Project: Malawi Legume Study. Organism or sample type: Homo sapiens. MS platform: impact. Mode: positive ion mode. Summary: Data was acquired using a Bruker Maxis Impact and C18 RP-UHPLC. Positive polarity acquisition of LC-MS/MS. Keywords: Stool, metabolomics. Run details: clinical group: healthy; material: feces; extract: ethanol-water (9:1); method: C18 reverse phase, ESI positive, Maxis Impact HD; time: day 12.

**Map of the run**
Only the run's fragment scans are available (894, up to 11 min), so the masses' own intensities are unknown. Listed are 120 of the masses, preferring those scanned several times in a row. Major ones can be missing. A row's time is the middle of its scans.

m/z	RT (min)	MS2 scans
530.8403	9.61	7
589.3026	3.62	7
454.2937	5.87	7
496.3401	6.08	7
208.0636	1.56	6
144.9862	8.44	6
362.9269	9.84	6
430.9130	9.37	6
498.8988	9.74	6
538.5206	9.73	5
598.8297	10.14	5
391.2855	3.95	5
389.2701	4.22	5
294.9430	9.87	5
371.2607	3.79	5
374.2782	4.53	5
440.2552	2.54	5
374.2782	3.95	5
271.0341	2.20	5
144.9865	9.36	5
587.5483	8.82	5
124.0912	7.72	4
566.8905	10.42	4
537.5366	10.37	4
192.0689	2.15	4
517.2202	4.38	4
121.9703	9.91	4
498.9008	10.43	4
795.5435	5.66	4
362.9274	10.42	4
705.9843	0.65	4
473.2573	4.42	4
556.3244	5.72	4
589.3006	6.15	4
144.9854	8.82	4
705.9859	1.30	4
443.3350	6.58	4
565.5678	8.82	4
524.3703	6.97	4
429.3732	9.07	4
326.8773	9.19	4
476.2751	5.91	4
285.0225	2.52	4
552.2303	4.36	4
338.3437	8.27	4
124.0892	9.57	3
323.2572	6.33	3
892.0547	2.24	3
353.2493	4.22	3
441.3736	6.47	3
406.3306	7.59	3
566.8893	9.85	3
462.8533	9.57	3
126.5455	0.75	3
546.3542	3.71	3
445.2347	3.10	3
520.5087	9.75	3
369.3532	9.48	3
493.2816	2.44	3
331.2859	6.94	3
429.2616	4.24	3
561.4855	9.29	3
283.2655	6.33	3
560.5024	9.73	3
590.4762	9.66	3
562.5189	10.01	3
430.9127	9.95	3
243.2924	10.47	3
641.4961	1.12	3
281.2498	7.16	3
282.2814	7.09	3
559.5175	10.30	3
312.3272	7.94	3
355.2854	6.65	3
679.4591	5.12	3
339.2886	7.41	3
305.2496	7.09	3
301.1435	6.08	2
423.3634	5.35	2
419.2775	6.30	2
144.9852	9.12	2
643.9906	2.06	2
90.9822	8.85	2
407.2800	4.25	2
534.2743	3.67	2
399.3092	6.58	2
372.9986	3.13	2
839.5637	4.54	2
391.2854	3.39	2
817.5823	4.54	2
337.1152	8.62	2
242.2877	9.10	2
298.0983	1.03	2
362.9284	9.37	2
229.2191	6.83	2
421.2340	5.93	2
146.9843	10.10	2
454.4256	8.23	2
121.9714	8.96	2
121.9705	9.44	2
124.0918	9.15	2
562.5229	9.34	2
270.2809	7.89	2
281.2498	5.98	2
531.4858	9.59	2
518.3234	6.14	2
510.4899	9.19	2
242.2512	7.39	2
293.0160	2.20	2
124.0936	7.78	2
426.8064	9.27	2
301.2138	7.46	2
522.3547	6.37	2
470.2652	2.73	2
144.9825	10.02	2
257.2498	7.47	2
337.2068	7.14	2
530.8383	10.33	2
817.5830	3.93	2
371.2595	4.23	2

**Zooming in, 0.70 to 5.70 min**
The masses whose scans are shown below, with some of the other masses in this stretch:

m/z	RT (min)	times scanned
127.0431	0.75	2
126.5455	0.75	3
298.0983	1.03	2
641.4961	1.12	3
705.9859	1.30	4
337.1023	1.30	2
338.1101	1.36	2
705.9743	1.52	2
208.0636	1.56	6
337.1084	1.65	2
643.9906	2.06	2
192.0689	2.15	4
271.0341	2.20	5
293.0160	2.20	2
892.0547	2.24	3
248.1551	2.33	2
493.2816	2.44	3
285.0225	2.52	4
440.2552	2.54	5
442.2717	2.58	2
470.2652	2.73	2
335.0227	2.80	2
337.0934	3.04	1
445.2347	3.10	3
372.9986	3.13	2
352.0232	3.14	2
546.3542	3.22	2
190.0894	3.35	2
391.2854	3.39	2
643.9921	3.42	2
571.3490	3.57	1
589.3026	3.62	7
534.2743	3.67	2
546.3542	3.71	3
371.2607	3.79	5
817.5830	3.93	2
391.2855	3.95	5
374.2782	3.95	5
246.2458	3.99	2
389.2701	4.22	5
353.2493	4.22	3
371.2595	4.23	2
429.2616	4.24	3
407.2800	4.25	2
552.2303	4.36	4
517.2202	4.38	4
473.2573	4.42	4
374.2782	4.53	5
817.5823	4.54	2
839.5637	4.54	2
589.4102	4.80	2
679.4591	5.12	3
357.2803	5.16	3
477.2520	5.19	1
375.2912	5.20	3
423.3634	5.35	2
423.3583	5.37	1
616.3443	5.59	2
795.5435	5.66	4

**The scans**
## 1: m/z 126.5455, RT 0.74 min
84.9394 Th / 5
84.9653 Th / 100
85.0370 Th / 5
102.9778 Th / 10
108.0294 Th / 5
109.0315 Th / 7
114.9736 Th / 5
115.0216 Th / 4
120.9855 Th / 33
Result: Reads as inorganic or metal-containing ion. Confidence 0.80.

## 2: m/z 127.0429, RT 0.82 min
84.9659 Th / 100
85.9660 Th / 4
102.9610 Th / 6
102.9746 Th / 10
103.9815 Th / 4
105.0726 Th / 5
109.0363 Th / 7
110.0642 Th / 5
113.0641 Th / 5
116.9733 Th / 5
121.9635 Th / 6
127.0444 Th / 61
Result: Reads as inorganic or metal-containing ion. Confidence 0.80.

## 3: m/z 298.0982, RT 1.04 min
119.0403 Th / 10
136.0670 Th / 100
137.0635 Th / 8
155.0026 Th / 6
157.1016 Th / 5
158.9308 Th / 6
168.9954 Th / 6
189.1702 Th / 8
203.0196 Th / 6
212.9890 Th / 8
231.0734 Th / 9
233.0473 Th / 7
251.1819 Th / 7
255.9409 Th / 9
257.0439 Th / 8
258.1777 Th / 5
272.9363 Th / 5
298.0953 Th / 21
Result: Likely formula C11H15N5O3S ([M+H]+, ion C11H16N5O3S+). Confidence 0.70.
Annotated peaks: 137.0635: C5H13O2S+; 155.0026: C4H3N4OS+; 168.9954: C7H5O3S+; 298.0953: precursor
Candidates for C11H15N5O3S [M+H]+, with the chance of each: 5'-methylthioadenosine, CSCC1OC(n2cnc3c(N)ncnc32)C(O)C1O (10%); CSC1C(O)C(CO)OC1n1cnc2c(N)ncnc21 (4%); other (86%)

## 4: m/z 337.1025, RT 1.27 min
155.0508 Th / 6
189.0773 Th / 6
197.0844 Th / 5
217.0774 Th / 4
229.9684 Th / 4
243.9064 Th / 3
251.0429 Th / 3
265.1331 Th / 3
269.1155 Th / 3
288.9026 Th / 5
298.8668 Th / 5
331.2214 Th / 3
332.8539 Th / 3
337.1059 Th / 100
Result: Tentative composition C18H18NaO5+. This ion alone may not settle the call.

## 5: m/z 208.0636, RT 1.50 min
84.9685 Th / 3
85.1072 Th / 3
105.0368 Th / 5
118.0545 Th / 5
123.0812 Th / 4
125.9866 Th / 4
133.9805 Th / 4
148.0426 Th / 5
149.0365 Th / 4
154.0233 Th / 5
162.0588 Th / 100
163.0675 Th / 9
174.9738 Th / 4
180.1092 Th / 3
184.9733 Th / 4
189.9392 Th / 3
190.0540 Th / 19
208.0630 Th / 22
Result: Tentative composition C7H14NO4S+. Confidence 0.68.
Annotated peaks: 105.0368: C4H9OS+; 125.9866: CH4NO4S+; 148.0426: C5H10NO2S+; 162.0588: C6H12NO2S+; 190.0540: C7H12NO3S+; 208.0630: precursor

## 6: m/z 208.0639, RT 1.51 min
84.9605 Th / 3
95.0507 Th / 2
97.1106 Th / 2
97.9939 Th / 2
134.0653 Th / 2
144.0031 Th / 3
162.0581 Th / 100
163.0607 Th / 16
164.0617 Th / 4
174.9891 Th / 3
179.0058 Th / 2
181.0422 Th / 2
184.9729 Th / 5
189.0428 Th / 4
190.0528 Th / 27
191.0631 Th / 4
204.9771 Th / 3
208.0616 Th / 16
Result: Likely formula C7H13NO4S ([M+H]+, ion C7H14NO4S+). Confidence 0.82. Likely class: Carboxylic acids and derivatives. This scan alone may not settle the call.
Annotated peaks: 162.0581: C6H12NO2S+; 190.0528: C7H12NO3S+; 208.0616: precursor

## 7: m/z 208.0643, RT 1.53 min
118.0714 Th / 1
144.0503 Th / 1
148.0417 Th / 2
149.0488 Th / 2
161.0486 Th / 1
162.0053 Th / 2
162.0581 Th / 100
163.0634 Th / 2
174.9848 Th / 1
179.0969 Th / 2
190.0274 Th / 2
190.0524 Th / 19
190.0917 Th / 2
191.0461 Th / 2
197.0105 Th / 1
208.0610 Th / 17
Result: Likely formula C7H13NO4S ([M+H]+, ion C7H14NO4S+). This scan alone may not settle the call. Confidence 0.83.
Annotated peaks: 162.0581: C6H12NO2S+; 190.0524: C7H12NO3S+

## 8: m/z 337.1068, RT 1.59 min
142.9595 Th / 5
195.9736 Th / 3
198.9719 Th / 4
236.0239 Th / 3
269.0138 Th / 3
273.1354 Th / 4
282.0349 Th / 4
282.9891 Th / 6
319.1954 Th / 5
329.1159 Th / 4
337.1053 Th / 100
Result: Tentative composition C18H18NaO5+. This ion alone may not settle the call.

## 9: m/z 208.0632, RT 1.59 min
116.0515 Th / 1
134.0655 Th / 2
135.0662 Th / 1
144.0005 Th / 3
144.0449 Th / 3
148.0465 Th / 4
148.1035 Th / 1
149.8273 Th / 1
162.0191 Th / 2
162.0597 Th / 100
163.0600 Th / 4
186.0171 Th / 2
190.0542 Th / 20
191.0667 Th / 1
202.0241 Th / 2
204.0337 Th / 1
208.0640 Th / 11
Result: Tentative composition C7H14NO4S+. This scan alone may not settle the call. Confidence 0.70.
Annotated peaks: 162.0597: C6H12NO2S+; 190.0542: C7H12NO3S+; 208.0640: precursor

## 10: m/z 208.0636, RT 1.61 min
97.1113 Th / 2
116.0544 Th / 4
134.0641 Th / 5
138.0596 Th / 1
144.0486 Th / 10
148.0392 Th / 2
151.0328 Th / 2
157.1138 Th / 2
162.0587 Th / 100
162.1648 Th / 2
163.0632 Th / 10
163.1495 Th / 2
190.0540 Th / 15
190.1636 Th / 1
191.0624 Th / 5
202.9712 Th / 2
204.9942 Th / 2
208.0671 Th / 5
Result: Likely formula C7H13NO4S ([M+H]+, ion C7H14NO4S+). Confidence 0.75.
Annotated peaks: 134.0641: C5H12NOS+; 144.0486: C6H10NOS+; 162.0587: C6H12NO2S+; 190.0540: C7H12NO3S+

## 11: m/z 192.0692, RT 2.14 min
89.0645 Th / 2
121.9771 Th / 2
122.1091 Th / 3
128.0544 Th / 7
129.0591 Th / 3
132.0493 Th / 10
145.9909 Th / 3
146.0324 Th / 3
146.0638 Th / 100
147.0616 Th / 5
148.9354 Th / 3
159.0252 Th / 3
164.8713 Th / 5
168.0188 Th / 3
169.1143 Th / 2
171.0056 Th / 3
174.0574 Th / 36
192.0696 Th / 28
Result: Likely formula C7H13NO3S ([M+H]+, ion C7H14NO3S+). This scan alone may not settle the call. Confidence 0.91.
Annotated peaks: 146.0638: C6H12NOS+; 174.0574: C7H12NO2S+; 192.0696: precursor
Candidates for C7H13NO3S [M+H]+, with the chance of each: N-acetyl-dl-methionine, CSCCC(NC(C)=O)C(=O)O (13%); 5-ethyl-1-oxo-1,4-thiazinane-3-carboxylic acid, CCC1C[S+]([O-])CC(C(=O)O)N1 (3%); other (84%)

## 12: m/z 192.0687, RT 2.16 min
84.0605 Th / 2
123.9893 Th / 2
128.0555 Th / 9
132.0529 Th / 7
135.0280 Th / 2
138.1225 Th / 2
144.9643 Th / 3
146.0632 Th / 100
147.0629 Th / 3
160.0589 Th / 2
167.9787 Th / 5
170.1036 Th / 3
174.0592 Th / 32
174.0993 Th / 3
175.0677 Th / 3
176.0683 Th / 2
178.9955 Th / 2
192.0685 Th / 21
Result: Likely formula C7H13NO3S ([M+H]+, ion C7H14NO3S+). Confidence 0.78. Likely class: Carboxylic acids and derivatives. This scan alone may not settle the call.
Annotated peaks: 146.0632: C6H12NOS+; 174.0592: C7H12NO2S+; 192.0685: precursor

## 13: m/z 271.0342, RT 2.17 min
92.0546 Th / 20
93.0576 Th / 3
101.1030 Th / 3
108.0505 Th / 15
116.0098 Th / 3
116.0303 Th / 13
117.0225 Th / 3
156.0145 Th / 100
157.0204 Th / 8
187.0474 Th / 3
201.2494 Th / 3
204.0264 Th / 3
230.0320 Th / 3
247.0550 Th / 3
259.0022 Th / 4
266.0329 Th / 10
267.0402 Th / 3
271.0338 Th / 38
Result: The ion is C9H11N4O2S2+. This scan alone may not settle the call.

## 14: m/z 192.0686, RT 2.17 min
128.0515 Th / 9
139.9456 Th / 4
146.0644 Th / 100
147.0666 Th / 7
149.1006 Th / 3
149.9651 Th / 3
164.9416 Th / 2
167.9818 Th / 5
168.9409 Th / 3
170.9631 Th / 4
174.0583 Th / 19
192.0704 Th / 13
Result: Likely formula C7H13NO3S ([M+H]+, ion C7H14NO3S+). This scan alone may not settle the call. Confidence 0.77.
Annotated peaks: 146.0644: C6H12NOS+; 174.0583: C7H12NO2S+; 192.0704: precursor

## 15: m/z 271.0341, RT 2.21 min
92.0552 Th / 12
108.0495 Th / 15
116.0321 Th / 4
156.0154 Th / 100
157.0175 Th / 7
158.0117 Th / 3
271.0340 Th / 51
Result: [M+H]+ of C9H10N4O2S2: sulfamethizole, Cc1nnc(NS(=O)(=O)c2ccc(N)cc2)s1.

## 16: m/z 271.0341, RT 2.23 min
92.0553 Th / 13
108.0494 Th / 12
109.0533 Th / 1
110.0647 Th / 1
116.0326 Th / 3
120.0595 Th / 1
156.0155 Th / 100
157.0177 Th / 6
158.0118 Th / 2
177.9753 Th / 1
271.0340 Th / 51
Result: [M+H]+ of C9H10N4O2S2: sulfamethizole, Cc1nnc(NS(=O)(=O)c2ccc(N)cc2)s1.

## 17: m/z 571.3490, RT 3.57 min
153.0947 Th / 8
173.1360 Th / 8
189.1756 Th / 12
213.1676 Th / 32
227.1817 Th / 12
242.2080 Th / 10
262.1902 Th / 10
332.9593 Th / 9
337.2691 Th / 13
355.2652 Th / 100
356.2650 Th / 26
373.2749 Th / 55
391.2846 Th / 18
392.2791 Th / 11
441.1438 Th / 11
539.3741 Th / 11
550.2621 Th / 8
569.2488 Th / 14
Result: Likely formula C30H50O10 ([M+H]+, ion C30H51O10+). Some main peaks are unassigned, so the spectrum may be mixed.

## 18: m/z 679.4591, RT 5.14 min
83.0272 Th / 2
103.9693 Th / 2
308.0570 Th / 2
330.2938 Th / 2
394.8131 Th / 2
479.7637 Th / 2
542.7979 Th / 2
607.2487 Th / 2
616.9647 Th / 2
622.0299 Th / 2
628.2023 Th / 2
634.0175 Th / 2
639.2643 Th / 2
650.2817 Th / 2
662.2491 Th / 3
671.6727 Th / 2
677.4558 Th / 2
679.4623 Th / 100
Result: Tentative composition C33H68NaO12+. This ion alone may not settle the call.

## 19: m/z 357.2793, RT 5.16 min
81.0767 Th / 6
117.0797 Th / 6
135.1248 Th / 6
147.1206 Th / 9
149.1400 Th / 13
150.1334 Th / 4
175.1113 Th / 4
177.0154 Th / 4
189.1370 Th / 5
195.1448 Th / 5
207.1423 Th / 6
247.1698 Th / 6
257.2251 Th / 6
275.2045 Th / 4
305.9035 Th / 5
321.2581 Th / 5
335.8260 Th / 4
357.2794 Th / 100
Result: Tentative composition C24H37O2+. This scan alone may not settle the call.

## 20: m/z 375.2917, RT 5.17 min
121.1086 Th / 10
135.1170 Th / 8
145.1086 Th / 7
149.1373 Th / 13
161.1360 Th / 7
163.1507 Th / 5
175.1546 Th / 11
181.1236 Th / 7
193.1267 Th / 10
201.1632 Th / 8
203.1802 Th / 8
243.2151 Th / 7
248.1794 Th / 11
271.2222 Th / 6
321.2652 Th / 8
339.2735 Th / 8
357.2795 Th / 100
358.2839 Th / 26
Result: Tentative composition C24H39O3+. Confidence 0.89.
Annotated peaks: 135.1170: C10H15+; 181.1236: C11H17O2+; 201.1632: C15H21+; 203.1802: C15H23+; 357.2795: C24H37O2+

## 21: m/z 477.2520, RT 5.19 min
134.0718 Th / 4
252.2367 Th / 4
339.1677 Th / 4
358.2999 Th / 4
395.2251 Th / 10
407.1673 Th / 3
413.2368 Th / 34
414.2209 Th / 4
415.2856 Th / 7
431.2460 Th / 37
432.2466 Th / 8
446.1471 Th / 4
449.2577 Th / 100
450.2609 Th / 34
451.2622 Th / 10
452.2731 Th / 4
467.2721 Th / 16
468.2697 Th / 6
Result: Losses from the precursor: CO to 449.2577, CH2O2 to 431.2460, CH2O2 + H2O to 413.2368. Tentative formulas, best first: C32H33N2O2+, score 0.15.

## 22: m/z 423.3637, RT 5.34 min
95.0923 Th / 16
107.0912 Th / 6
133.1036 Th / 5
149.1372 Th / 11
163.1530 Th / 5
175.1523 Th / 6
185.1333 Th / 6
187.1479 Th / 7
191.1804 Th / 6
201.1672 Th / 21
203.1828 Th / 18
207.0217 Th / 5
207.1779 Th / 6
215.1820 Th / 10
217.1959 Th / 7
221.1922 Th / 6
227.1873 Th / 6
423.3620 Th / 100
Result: Tentative composition C30H47O+. This scan alone may not settle the call.

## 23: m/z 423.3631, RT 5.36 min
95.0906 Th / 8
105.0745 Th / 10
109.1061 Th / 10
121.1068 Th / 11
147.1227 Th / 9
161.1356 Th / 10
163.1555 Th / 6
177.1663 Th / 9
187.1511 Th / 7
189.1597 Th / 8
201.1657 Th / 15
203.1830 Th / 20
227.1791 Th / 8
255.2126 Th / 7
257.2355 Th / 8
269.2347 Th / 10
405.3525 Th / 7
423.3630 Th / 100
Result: The ion is C30H47O+.

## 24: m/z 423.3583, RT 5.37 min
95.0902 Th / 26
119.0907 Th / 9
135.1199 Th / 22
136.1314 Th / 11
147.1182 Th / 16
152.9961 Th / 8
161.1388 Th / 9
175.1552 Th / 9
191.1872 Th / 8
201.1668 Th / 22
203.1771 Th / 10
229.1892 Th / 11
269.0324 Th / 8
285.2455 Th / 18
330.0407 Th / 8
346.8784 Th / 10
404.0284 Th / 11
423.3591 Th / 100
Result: No confident match or formula.

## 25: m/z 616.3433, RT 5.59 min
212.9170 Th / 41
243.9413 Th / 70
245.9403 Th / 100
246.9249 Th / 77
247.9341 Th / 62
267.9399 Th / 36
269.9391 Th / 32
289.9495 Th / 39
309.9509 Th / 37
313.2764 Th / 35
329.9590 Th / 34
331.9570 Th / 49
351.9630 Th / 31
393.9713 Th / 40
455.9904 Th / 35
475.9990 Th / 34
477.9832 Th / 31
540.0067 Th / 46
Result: Tentative composition C27H55NO12P+. This scan alone may not settle the call. Some main peaks are unassigned, so the spectrum may be mixed.

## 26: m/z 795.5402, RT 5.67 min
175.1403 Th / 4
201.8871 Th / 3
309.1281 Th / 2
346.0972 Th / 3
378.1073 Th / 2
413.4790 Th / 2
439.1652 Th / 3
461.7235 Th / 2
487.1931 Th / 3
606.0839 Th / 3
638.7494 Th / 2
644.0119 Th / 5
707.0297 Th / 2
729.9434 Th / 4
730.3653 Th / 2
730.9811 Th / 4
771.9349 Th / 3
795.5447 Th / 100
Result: Tentative composition C39H80NaO14+. This ion alone may not settle the call.

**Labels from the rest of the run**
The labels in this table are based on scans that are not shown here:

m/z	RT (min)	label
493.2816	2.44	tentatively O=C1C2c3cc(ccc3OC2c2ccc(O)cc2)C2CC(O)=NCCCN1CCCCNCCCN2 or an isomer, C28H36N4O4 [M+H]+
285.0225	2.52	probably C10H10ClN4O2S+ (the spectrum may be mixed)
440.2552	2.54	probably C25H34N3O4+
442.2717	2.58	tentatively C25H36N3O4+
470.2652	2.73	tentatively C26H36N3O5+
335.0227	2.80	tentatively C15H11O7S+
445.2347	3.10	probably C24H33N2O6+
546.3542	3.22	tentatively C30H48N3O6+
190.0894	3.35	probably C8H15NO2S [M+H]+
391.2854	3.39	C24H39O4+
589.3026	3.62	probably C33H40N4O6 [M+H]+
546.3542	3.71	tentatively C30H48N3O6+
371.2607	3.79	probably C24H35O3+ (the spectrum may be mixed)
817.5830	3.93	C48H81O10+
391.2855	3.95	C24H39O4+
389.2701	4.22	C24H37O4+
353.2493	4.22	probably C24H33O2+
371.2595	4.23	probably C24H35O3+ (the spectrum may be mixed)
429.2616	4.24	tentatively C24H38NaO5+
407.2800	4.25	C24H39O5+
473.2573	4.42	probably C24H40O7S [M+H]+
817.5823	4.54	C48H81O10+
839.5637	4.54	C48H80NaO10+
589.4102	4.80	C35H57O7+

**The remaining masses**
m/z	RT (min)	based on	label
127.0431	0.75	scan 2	probably an inorganic or metal-containing ion
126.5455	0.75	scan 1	probably an inorganic or metal-containing ion
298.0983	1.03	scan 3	probably C11H15N5O3S [M+H]+
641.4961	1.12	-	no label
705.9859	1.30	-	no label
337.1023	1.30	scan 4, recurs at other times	tentatively C18H18NaO5+ (perhaps background, or a peak's tail)
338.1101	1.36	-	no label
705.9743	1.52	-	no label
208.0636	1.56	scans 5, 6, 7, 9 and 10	probably C7H13NO4S [M+H]+
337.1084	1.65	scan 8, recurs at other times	tentatively C18H18NaO5+ (perhaps background, or a peak's tail)
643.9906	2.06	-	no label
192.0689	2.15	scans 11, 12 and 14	probably C7H13NO3S [M+H]+
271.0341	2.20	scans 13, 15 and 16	likely sulfamethizole, C9H10N4O2S2 [M+H]+, often an added standard
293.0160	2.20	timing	probably [M+Na]+ of the molecule that gives 271.0341 (likely sulfamethizole), often an added standard
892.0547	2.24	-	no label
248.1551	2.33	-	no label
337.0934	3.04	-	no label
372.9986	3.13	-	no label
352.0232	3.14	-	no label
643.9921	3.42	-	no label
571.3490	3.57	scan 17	probably C30H50O10 [M+H]+ (the spectrum may be mixed)
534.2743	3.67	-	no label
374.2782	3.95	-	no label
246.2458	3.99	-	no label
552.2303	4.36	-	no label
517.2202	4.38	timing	probably [M+2Na-H]+ of the molecule that gives 473.2573 (C24H40O7S)
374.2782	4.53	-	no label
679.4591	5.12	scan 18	tentatively C33H68NaO12+
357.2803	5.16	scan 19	tentatively C24H37O2+
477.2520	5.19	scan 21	no label
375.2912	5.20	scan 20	tentatively C24H39O3+
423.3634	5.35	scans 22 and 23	tentatively C30H47O+
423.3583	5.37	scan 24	no label
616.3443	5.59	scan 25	tentatively C27H55NO12P+ (the spectrum may be mixed)
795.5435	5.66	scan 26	tentatively C39H80NaO14+

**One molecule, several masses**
- At 2.20 min, 2 masses probably come from one molecule, likely sulfamethizole (C9H10N4O2S2), often an added standard: 271.0341 [M+H]+ and 293.0160 [M+Na]+.
- At 4.42 min, 2 masses probably come from one molecule, C24H40O7S: 473.2573 [M+H]+ and 517.2202 [M+2Na-H]+.